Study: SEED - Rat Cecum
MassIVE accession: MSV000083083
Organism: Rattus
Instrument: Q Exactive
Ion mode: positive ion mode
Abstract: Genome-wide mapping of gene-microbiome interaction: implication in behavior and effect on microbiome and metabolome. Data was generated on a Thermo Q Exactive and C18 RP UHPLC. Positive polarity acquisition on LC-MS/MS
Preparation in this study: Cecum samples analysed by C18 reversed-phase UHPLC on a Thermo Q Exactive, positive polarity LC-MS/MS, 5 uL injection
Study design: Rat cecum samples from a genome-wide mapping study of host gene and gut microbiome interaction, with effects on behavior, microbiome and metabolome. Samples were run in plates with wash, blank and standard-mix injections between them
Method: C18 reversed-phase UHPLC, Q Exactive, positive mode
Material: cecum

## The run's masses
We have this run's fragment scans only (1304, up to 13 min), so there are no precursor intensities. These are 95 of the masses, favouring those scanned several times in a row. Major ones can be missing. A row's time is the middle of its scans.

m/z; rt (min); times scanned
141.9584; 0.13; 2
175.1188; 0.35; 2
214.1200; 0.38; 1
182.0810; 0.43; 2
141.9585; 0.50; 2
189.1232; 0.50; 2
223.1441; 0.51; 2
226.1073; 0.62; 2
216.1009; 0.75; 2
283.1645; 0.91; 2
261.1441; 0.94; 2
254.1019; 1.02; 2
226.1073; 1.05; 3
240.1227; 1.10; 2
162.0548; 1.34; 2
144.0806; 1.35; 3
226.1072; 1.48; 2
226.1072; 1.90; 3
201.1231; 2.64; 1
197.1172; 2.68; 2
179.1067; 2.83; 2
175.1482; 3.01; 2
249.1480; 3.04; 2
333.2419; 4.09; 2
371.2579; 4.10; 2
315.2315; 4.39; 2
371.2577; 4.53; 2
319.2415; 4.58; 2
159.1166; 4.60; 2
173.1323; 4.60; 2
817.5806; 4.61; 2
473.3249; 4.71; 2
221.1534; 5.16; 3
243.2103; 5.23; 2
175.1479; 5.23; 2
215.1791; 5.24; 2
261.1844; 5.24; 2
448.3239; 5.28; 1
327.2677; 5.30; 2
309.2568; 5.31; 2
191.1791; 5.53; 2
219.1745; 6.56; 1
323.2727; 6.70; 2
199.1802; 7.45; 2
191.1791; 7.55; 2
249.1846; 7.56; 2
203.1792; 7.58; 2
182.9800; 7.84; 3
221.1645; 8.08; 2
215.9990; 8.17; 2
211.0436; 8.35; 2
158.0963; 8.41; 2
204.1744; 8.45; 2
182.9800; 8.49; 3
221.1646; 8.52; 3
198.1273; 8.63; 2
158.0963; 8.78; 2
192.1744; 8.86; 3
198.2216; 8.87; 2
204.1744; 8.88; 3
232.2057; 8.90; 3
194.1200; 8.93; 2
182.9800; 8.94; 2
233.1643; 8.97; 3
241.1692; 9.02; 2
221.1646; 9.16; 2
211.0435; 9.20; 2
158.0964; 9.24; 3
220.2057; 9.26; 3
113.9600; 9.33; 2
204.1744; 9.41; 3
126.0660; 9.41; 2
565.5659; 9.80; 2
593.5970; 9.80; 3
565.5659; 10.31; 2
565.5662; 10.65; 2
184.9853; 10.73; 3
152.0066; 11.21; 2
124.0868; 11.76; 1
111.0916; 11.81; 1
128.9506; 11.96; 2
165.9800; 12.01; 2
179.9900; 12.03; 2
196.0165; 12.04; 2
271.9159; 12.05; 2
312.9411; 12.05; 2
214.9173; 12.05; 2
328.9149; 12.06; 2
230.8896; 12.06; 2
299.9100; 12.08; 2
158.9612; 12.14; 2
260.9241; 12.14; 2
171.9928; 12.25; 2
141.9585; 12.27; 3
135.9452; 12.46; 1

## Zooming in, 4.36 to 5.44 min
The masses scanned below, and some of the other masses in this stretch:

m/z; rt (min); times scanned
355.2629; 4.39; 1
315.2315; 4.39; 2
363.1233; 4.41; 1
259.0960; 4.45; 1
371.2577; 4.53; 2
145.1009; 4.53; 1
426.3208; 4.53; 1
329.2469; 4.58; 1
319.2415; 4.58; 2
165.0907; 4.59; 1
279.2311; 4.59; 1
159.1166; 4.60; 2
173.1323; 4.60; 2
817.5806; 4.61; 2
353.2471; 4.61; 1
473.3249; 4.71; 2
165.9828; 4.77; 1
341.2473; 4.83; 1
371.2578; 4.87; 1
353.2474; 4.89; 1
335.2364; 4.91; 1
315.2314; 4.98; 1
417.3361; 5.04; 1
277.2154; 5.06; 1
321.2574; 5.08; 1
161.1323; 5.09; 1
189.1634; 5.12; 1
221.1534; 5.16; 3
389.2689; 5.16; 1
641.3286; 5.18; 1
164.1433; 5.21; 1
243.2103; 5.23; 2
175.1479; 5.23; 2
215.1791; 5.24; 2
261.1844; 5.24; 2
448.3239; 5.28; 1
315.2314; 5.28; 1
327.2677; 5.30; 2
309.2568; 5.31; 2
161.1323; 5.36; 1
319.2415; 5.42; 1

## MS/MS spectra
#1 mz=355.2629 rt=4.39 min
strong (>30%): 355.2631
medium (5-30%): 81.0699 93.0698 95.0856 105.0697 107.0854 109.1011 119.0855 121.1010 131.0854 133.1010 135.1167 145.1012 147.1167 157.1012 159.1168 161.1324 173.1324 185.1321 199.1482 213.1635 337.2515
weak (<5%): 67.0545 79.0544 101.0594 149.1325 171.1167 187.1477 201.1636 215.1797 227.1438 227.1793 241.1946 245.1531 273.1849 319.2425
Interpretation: Composition C24H35O2+; not identified further.
Peak formulas, by exact mass:
- 355.2631 C24H35O2+ (precursor)
- 337.2515 C24H33O+ loss of H2O
- 319.2425 C24H31+ loss of 2 H2O
- 273.1849 C18H25O2+ loss of C6H10
- 245.1531 C16H21O2+
- 241.1946 C18H25+
- 227.1793 C17H23+
- 227.1438 C16H19O+
- 215.1797 C16H23+
- 213.1635 C16H21+
- 201.1636 C15H21+
- 199.1482 C15H19+
- 187.1477 C14H19+
- 185.1321 C14H17+
- 173.1324 C13H17+
- 171.1167 C13H15+
- 161.1324 C12H17+
- 159.1168 C12H15+
- 157.1012 C12H13+
- 149.1325 C11H17+
- 147.1167 C11H15+
- 145.1012 C11H13+
- 135.1167 C10H15+
- 133.1010 C10H13+
- 131.0854 C10H11+
- 121.1010 C9H13+
- 119.0855 C9H11+
- 109.1011 C8H13+
- 107.0854 C8H11+
- 105.0697 C8H9+
- 101.0594 C5H9O2+
- 95.0856 C7H11+
- 93.0698 C7H9+
- 81.0699 C6H9+
- 79.0544 C6H7+
- 67.0545 C5H7+

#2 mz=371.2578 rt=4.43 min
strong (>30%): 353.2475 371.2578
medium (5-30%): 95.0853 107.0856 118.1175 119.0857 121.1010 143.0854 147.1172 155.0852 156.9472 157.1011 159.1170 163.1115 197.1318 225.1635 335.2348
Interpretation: Composition C24H35O3+; not identified further. Likely class: Steroids and steroid derivatives.
Peak formulas, by exact mass:
- 371.2578 C24H35O3+ (precursor)
- 353.2475 C24H33O2+ loss of H2O
- 225.1635 C17H21+
- 197.1318 C15H17+
- 163.1115 C11H15O+
- 159.1170 C12H15+
- 157.1011 C12H13+
- 155.0852 C12H11+
- 147.1172 C11H15+
- 143.0854 C11H11+
- 121.1010 C9H13+
- 119.0857 C9H11+
- 107.0856 C8H11+
- 95.0853 C7H11+

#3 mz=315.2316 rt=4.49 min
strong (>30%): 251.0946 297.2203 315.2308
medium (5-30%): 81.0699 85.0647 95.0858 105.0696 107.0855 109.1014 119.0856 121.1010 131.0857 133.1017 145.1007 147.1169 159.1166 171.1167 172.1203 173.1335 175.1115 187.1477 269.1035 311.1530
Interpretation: Composition C21H31O2+; not identified further.
Peak formulas, by exact mass:
- 315.2308 C21H31O2+ (precursor)
- 297.2203 C21H29O+ loss of H2O
- 187.1477 C14H19+
- 175.1115 C12H15O+
- 171.1167 C13H15+
- 159.1166 C12H15+
- 147.1169 C11H15+
- 145.1007 C11H13+
- 133.1017 C10H13+
- 131.0857 C10H11+
- 121.1010 C9H13+
- 119.0856 C9H11+
- 109.1014 C8H13+
- 107.0855 C8H11+
- 105.0696 C8H9+
- 95.0858 C7H11+
- 85.0647 C5H9O+
- 81.0699 C6H9+
Chance of each structure:
- 7% 3alpha-Hydroxytibolone, C#CC1(O)CCC2C3C(C)CC4=C(CCC(O)C4)C3CCC21C as [M+H]+
- 6% 5beta-dihydrodeoxycorticosterone, CC12CCC(=O)CC1CCC1C2CCC2(C)C(C(=O)CO)CCC12 as [M+H-H2O]+
- 4% 16-Dehydropregnenolone, CC(=O)C1=CCC2C3CC=C4CC(O)CCC4(C)C3CCC12C as [M+H]+
- 83% not listed

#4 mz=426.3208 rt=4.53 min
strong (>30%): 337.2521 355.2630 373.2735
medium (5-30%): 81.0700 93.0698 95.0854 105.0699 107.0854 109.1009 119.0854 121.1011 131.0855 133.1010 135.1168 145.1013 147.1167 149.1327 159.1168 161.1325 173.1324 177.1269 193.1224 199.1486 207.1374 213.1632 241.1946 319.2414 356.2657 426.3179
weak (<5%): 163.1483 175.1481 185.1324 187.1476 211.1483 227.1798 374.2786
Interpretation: [M+NH4]+ of C24H40O5, probably Muricholic acid, CC(CCC(=O)O)C1CCC2C3C(O)C(O)C4CC(O)CCC4(C)C3CCC12C.
Peak formulas, by exact mass:
- 426.3179 C24H44NO5+ (precursor)
- 373.2735 C24H37O3+ loss of 2 H2O + NH3
- 355.2630 C24H35O2+
- 337.2521 C24H33O+
- 227.1798 C17H23+
- 213.1632 C16H21+
- 207.1374 C13H19O2+
- 199.1486 C15H19+
- 193.1224 C12H17O2+
- 187.1476 C14H19+
- 185.1324 C14H17+
- 177.1269 C12H17O+
- 175.1481 C13H19+
- 173.1324 C13H17+
- 163.1483 C12H19+
- 161.1325 C12H17+
- 159.1168 C12H15+
- 149.1327 C11H17+
- 147.1167 C11H15+
- 145.1013 C11H13+
- 135.1168 C10H15+
- 133.1010 C10H13+
- 131.0855 C10H11+
- 121.1011 C9H13+
- 119.0854 C9H11+
- 109.1009 C8H13+
- 107.0854 C8H11+
- 105.0699 C8H9+
- 95.0854 C7H11+
- 93.0698 C7H9+
- 81.0700 C6H9+
Chance of each structure for C24H40O5 [M+NH4]+:
- 73% Muricholic acid, CC(CCC(=O)O)C1CCC2C3C(O)C(O)C4CC(O)CCC4(C)C3CCC12C
- 5% CC(CCC(=O)O)C1CCC2C3C(O)CC4CC(O)CCC4(C)C3C(O)CC12C
- 22% not listed

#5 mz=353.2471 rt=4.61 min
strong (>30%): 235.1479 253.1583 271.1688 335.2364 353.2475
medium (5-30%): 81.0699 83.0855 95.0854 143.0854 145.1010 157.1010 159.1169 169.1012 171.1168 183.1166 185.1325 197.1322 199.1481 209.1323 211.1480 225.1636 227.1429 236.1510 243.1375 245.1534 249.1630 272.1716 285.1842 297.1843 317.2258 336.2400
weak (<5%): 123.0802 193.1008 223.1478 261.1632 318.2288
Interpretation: Composition C24H33O2+; not identified further.
Peak formulas, by exact mass:
- 353.2475 C24H33O2+ (precursor)
- 335.2364 C24H31O+ loss of H2O
- 317.2258 C24H29+ loss of 2 H2O
- 297.1843 C20H25O2+ loss of C4H8
- 285.1842 C19H25O2+ loss of C5H8
- 271.1688 C18H23O2+ loss of C6H10
- 253.1583 C18H21O+
- 249.1630 C19H21+
- 245.1534 C16H21O2+
- 243.1375 C16H19O2+
- 235.1479 C18H19+
- 227.1429 C16H19O+
- 225.1636 C17H21+
- 223.1478 C17H19+
- 211.1480 C16H19+
- 209.1323 C16H17+
- 199.1481 C15H19+
- 197.1322 C15H17+
- 193.1008 C15H13+
- 185.1325 C14H17+
- 183.1166 C14H15+
- 171.1168 C13H15+
- 169.1012 C13H13+
- 159.1169 C12H15+
- 157.1010 C12H13+
- 145.1010 C11H13+
- 143.0854 C11H11+
- 123.0802 C8H11O+
- 95.0854 C7H11+
- 83.0855 C6H11+
- 81.0699 C6H9+

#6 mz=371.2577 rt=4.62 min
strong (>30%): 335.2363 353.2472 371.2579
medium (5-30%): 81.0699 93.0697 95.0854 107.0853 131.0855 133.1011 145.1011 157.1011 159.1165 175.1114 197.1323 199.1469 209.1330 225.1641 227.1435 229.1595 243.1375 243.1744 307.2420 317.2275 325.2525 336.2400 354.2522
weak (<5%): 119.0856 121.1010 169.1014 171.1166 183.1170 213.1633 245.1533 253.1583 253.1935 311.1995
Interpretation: Composition C24H35O3+; not identified further.
Peak formulas, by exact mass:
- 371.2579 C24H35O3+ (precursor)
- 353.2472 C24H33O2+ loss of H2O
- 335.2363 C24H31O+ loss of 2 H2O
- 325.2525 C23H33O+ loss of CH2O2
- 311.1995 C21H27O2+ loss of C3H8O
- 307.2420 C23H31+ loss of CH2O2 + H2O
- 243.1744 C17H23O+
- 243.1375 C16H19O2+
- 227.1435 C16H19O+
- 225.1641 C17H21+
- 213.1633 C16H21+
- 209.1330 C16H17+
- 197.1323 C15H17+
- 183.1170 C14H15+
- 175.1114 C12H15O+
- 171.1166 C13H15+
- 169.1014 C13H13+
- 159.1165 C12H15+
- 157.1011 C12H13+
- 145.1011 C11H13+
- 133.1011 C10H13+
- 131.0855 C10H11+
- 121.1010 C9H13+
- 119.0856 C9H11+
- 107.0853 C8H11+
- 95.0854 C7H11+
- 93.0697 C7H9+
- 81.0699 C6H9+

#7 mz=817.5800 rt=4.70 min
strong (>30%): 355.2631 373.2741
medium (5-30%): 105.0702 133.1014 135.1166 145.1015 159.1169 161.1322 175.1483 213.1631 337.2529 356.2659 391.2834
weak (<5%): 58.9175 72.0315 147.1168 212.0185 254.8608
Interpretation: Comes out with scan 4, and together they fit one molecule, C24H40O5, as [M+NH4]+ there and [2M+H]+ here. So this ion is probably C48H81O10+.
Peak formulas, by exact mass:
- 391.2834 C24H39O4+
- 373.2741 C24H37O3+
- 355.2631 C24H35O2+
- 337.2529 C24H33O+
- 213.1631 C16H21+
- 175.1483 C13H19+
- 161.1322 C12H17+
- 159.1169 C12H15+
- 147.1168 C11H15+
- 145.1015 C11H13+
- 135.1166 C10H15+
- 133.1014 C10H13+
- 105.0702 C8H9+

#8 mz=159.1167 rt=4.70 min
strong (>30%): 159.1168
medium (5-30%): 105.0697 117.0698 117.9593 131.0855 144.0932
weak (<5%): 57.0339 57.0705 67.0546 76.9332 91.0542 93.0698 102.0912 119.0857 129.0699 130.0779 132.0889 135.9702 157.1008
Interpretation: Composition C12H15+; not identified further.
Peak formulas, by exact mass:
- 159.1168 C12H15+ (precursor)
- 144.0932 C11H12+•
- 131.0855 C10H11+ loss of C2H4
- 129.0699 C10H9+ loss of C2H6
- 119.0857 C9H11+ loss of C3H4
- 117.0698 C9H9+ loss of C3H6
- 105.0697 C8H9+ loss of C4H6
- 91.0542 C7H7+ loss of C5H8
- 67.0546 C5H7+ loss of C7H8

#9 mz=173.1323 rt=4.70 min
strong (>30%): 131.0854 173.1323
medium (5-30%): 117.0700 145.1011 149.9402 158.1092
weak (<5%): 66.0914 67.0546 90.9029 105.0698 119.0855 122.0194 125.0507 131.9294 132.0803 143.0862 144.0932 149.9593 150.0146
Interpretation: Composition C13H17+; not identified further.
Peak formulas, by exact mass:
- 173.1323 C13H17+ (precursor)
- 158.1092 C12H14+•
- 145.1011 C11H13+ loss of C2H4
- 143.0862 C11H11+ loss of C2H6
- 131.0854 C10H11+ loss of C3H6
- 119.0855 C9H11+ loss of C4H6
- 117.0700 C9H9+ loss of C4H8
- 105.0698 C8H9+ loss of C5H8
- 67.0546 C5H7+
Chance of each structure:
- 10% 4,6,7-trimethyl-1,2,3,4-tetrahydronaphthalen-1-ol, Cc1cc2c(cc1C)C(O)CCC2C as [M+H-H2O]+
- 4% 2,2,4,7-tetramethyl-1,3-dihydroinden-1-ol, Cc1ccc(C)c2c1CC(C)(C)C2O as [M+H-H2O]+
- 3% 1,1,6-Trimethyl-1,2-dihydronaphthalene, Cc1ccc2c(c1)C=CCC2(C)C as [M+H]+
- 83% not listed

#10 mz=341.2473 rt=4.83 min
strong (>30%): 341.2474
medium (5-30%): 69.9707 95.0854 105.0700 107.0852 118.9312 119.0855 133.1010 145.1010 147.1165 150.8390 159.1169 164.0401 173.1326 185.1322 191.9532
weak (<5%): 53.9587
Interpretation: Composition C23H33O2+; not identified further.
Peak formulas, by exact mass:
- 341.2474 C23H33O2+ (precursor)
- 185.1322 C14H17+
- 173.1326 C13H17+
- 159.1169 C12H15+
- 147.1165 C11H15+
- 145.1010 C11H13+
- 133.1010 C10H13+
- 119.0855 C9H11+
- 107.0852 C8H11+
- 105.0700 C8H9+
- 95.0854 C7H11+
Chance of each structure for C23H32O2 [M+H]+:
- 13% CC=C1CCC2C(=C1C)CC1C2CC=C2CC(OC(C)=O)CCC21C
- 8% CC(=O)OC1CCC2(C)C(=CCC3C4=CC(C)=C(C)C4(C)CCC32)C1
- 6% C=C1CC2(C)CCC3C(CC=C4CC(OC(C)=O)CCC43C)C2C1=C
- 73% not listed

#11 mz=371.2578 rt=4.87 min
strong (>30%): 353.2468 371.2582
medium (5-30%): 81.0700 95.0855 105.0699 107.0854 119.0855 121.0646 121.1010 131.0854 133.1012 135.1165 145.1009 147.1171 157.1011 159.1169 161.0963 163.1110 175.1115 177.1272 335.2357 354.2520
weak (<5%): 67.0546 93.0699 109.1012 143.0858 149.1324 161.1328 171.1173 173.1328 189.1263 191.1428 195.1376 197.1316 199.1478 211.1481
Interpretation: Composition C24H35O3+; not identified further.
Peak formulas, by exact mass:
- 371.2582 C24H35O3+ (precursor)
- 353.2468 C24H33O2+ loss of H2O
- 335.2357 C24H31O+ loss of 2 H2O
- 211.1481 C16H19+
- 199.1478 C15H19+
- 197.1316 C15H17+
- 195.1376 C12H19O2+
- 191.1428 C13H19O+
- 189.1263 C13H17O+
- 177.1272 C12H17O+
- 175.1115 C12H15O+
- 173.1328 C13H17+
- 171.1173 C13H15+
- 163.1110 C11H15O+
- 161.1328 C12H17+
- 161.0963 C11H13O+
- 159.1169 C12H15+
- 157.1011 C12H13+
- 149.1324 C11H17+
- 147.1171 C11H15+
- 145.1009 C11H13+
- 143.0858 C11H11+
- 135.1165 C10H15+
- 133.1012 C10H13+
- 131.0854 C10H11+
- 121.1010 C9H13+
- 121.0646 C8H9O+
- 119.0855 C9H11+
- 109.1012 C8H13+
- 107.0854 C8H11+
- 105.0699 C8H9+
- 95.0855 C7H11+
- 93.0699 C7H9+
- 81.0700 C6H9+
- 67.0546 C5H7+

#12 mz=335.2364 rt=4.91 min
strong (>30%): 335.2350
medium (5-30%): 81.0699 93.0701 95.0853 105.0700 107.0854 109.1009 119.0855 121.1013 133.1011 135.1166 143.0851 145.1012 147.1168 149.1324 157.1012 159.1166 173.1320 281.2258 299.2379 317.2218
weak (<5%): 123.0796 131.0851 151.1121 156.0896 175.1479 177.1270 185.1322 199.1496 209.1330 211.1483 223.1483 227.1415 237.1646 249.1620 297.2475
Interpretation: Composition C24H31O+; not identified further. May be an in-source fragment.
Peak formulas, by exact mass:
- 335.2350 C24H31O+ (precursor)
- 281.2258 C21H29+ loss of C3H2O
- 237.1646 C18H21+ loss of C6H10O
- 223.1483 C17H19+
- 211.1483 C16H19+
- 209.1330 C16H17+
- 185.1322 C14H17+
- 177.1270 C12H17O+
- 175.1479 C13H19+
- 173.1320 C13H17+
- 159.1166 C12H15+
- 157.1012 C12H13+
- 151.1121 C10H15O+
- 149.1324 C11H17+
- 147.1168 C11H15+
- 145.1012 C11H13+
- 143.0851 C11H11+
- 135.1166 C10H15+
- 133.1011 C10H13+
- 131.0851 C10H11+
- 123.0796 C8H11O+
- 121.1013 C9H13+
- 119.0855 C9H11+
- 109.1009 C8H13+
- 107.0854 C8H11+
- 105.0700 C8H9+
- 95.0853 C7H11+
- 93.0701 C7H9+
- 81.0699 C6H9+

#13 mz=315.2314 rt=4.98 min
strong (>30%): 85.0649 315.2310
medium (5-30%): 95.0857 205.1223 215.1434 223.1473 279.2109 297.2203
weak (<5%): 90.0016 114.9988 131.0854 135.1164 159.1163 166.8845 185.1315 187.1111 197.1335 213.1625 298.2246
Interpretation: Composition C21H31O2+; not identified further.
Peak formulas, by exact mass:
- 315.2310 C21H31O2+ (precursor)
- 297.2203 C21H29O+ loss of H2O
- 279.2109 C21H27+ loss of 2 H2O
- 215.1434 C15H19O+
- 205.1223 C13H17O2+
- 187.1111 C13H15O+
- 185.1315 C14H17+
- 159.1163 C12H15+
- 135.1164 C10H15+
- 131.0854 C10H11+
- 95.0857 C7H11+
- 85.0649 C5H9O+

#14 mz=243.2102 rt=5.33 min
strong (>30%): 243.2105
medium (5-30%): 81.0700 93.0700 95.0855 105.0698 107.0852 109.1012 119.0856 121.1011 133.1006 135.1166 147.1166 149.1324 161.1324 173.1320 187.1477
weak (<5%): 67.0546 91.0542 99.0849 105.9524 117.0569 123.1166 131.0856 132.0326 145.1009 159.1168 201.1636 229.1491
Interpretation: Composition C18H27+; not identified further.
Peak formulas, by exact mass:
- 243.2105 C18H27+ (precursor)
- 201.1636 C15H21+ loss of C3H6
- 187.1477 C14H19+ loss of C4H8
- 173.1320 C13H17+ loss of C5H10
- 161.1324 C12H17+ loss of C6H10
- 159.1168 C12H15+ loss of C6H12
- 149.1324 C11H17+ loss of C7H10
- 147.1166 C11H15+ loss of C7H12
- 145.1009 C11H13+ loss of C7H14
- 135.1166 C10H15+
- 133.1006 C10H13+
- 131.0856 C10H11+
- 123.1166 C9H15+
- 121.1011 C9H13+
- 119.0856 C9H11+
- 109.1012 C8H13+
- 107.0852 C8H11+
- 105.0698 C8H9+
- 95.0855 C7H11+
- 93.0700 C7H9+
- 91.0542 C7H7+
- 81.0700 C6H9+
- 67.0546 C5H7+

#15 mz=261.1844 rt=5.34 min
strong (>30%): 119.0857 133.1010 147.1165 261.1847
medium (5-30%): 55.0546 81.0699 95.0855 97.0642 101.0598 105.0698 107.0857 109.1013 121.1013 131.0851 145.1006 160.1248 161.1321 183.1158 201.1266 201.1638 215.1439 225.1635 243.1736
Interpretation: Composition C17H25O2+; not identified further.
Peak formulas, by exact mass:
- 261.1847 C17H25O2+ (precursor)
- 243.1736 C17H23O+ loss of H2O
- 225.1635 C17H21+ loss of 2 H2O
- 201.1638 C15H21+ loss of C2H4O2
- 201.1266 C14H17O+ loss of C3H8O
- 183.1158 C14H15+
- 161.1321 C12H17+
- 160.1248 C12H16+•
- 147.1165 C11H15+
- 145.1006 C11H13+
- 133.1010 C10H13+
- 131.0851 C10H11+
- 121.1013 C9H13+
- 119.0857 C9H11+
- 109.1013 C8H13+
- 107.0857 C8H11+
- 105.0698 C8H9+
- 101.0598 C5H9O2+
- 97.0642 C6H9O+
- 95.0855 C7H11+
- 81.0699 C6H9+
- 55.0546 C4H7+

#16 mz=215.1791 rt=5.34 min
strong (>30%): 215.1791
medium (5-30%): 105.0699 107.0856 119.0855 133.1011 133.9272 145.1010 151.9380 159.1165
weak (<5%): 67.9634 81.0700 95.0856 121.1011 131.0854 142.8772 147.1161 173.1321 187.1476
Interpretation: Composition C16H23+; not identified further.
Peak formulas, by exact mass:
- 215.1791 C16H23+ (precursor)
- 187.1476 C14H19+ loss of C2H4
- 173.1321 C13H17+ loss of C3H6
- 159.1165 C12H15+ loss of C4H8
- 147.1161 C11H15+ loss of C5H8
- 145.1010 C11H13+ loss of C5H10
- 133.1011 C10H13+ loss of C6H10
- 131.0854 C10H11+ loss of C6H12
- 121.1011 C9H13+ loss of C7H10
- 119.0855 C9H11+ loss of C7H12
- 107.0856 C8H11+
- 105.0699 C8H9+
- 95.0856 C7H11+
- 81.0700 C6H9+

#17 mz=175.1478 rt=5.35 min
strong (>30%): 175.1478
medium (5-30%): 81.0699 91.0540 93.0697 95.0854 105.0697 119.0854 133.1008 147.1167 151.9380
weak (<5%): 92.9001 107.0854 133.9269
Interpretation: Composition C13H19+; not identified further.
Peak formulas, by exact mass:
- 175.1478 C13H19+ (precursor)
- 147.1167 C11H15+ loss of C2H4
- 133.1008 C10H13+ loss of C3H6
- 119.0854 C9H11+ loss of C4H8
- 107.0854 C8H11+ loss of C5H8
- 105.0697 C8H9+ loss of C5H10
- 95.0854 C7H11+ loss of C6H8
- 93.0697 C7H9+ loss of C6H10
- 91.0540 C7H7+ loss of C6H12
- 81.0699 C6H9+ loss of C7H10

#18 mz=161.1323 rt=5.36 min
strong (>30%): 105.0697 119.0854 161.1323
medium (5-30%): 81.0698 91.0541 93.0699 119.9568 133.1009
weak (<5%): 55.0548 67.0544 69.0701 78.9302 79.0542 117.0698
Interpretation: Composition C12H17+; not identified further.
Peak formulas, by exact mass:
- 161.1323 C12H17+ (precursor)
- 133.1009 C10H13+ loss of C2H4
- 119.0854 C9H11+ loss of C3H6
- 105.0697 C8H9+ loss of C4H8
- 93.0699 C7H9+ loss of C5H8
- 91.0541 C7H7+ loss of C5H10
- 81.0698 C6H9+ loss of C6H8
- 79.0542 C6H7+ loss of C6H10
- 69.0701 C5H9+ loss of C7H8
- 67.0544 C5H7+ loss of C7H10

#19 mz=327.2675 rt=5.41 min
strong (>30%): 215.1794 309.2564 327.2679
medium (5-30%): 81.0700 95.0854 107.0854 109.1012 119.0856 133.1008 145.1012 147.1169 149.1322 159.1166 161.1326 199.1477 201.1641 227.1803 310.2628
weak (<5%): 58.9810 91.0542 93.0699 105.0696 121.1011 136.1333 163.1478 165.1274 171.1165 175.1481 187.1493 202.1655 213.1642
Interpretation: Composition C23H35O+; not identified further.
Peak formulas, by exact mass:
- 327.2679 C23H35O+ (precursor)
- 309.2564 C23H33+ loss of H2O
- 215.1794 C16H23+
- 213.1642 C16H21+
- 201.1641 C15H21+
- 199.1477 C15H19+
- 175.1481 C13H19+
- 171.1165 C13H15+
- 165.1274 C11H17O+
- 163.1478 C12H19+
- 161.1326 C12H17+
- 159.1166 C12H15+
- 149.1322 C11H17+
- 147.1169 C11H15+
- 145.1012 C11H13+
- 133.1008 C10H13+
- 121.1011 C9H13+
- 119.0856 C9H11+
- 109.1012 C8H13+
- 107.0854 C8H11+
- 105.0696 C8H9+
- 95.0854 C7H11+
- 93.0699 C7H9+
- 91.0542 C7H7+
- 81.0700 C6H9+
Chance of each structure for C23H34O [M+H]+:
- 7% C=C1C=CCC23CCC4C(CCC5CC(O)CCC54C)C2CCC13
- 6% C#CC(C)C1CCC2C3CC=C4CC(O)CCC4(C)C3CCC12C
- 3% CC1CC(O)CC2CCC3=C4CCC5CCCCC5C4=CCC3C12
- 84% not listed

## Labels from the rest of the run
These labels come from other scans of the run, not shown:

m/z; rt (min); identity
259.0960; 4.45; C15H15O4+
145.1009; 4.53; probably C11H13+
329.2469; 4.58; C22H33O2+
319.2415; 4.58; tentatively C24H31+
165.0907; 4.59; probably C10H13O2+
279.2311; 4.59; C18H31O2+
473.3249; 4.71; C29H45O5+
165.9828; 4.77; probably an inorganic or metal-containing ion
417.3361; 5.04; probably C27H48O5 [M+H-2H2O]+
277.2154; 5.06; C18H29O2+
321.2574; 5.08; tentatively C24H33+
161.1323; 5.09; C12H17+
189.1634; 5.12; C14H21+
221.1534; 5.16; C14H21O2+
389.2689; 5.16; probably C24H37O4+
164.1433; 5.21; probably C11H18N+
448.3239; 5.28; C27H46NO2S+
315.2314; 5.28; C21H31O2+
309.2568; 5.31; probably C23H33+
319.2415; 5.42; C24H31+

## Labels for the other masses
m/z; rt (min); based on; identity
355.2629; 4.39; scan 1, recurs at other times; C24H35O2+ (perhaps background, or a peak's tail)
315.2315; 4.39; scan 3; C21H31O2+
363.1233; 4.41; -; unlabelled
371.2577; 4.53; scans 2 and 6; C24H35O3+
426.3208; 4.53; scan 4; likely Muricholic acid, C24H40O5 [M+NH4]+
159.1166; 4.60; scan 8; C12H15+
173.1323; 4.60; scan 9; C13H17+
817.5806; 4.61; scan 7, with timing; probably [2M+H]+ of the molecule that gives 426.3208 (likely Muricholic acid)
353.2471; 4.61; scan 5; C24H33O2+
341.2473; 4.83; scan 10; C23H33O2+
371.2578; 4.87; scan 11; C24H35O3+
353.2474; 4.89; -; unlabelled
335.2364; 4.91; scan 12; C24H31O+
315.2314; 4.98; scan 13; C21H31O2+
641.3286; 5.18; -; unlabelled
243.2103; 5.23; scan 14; C18H27+
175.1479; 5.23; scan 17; C13H19+
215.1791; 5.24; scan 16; C16H23+
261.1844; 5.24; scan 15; C17H25O2+
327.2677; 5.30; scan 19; C23H35O+
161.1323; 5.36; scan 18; C12H17+

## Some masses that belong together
- At 4.53 min, 2 masses probably come from one molecule, likely Muricholic acid (C24H40O5): 426.3208 [M+NH4]+ and 817.5806 [2M+H]+.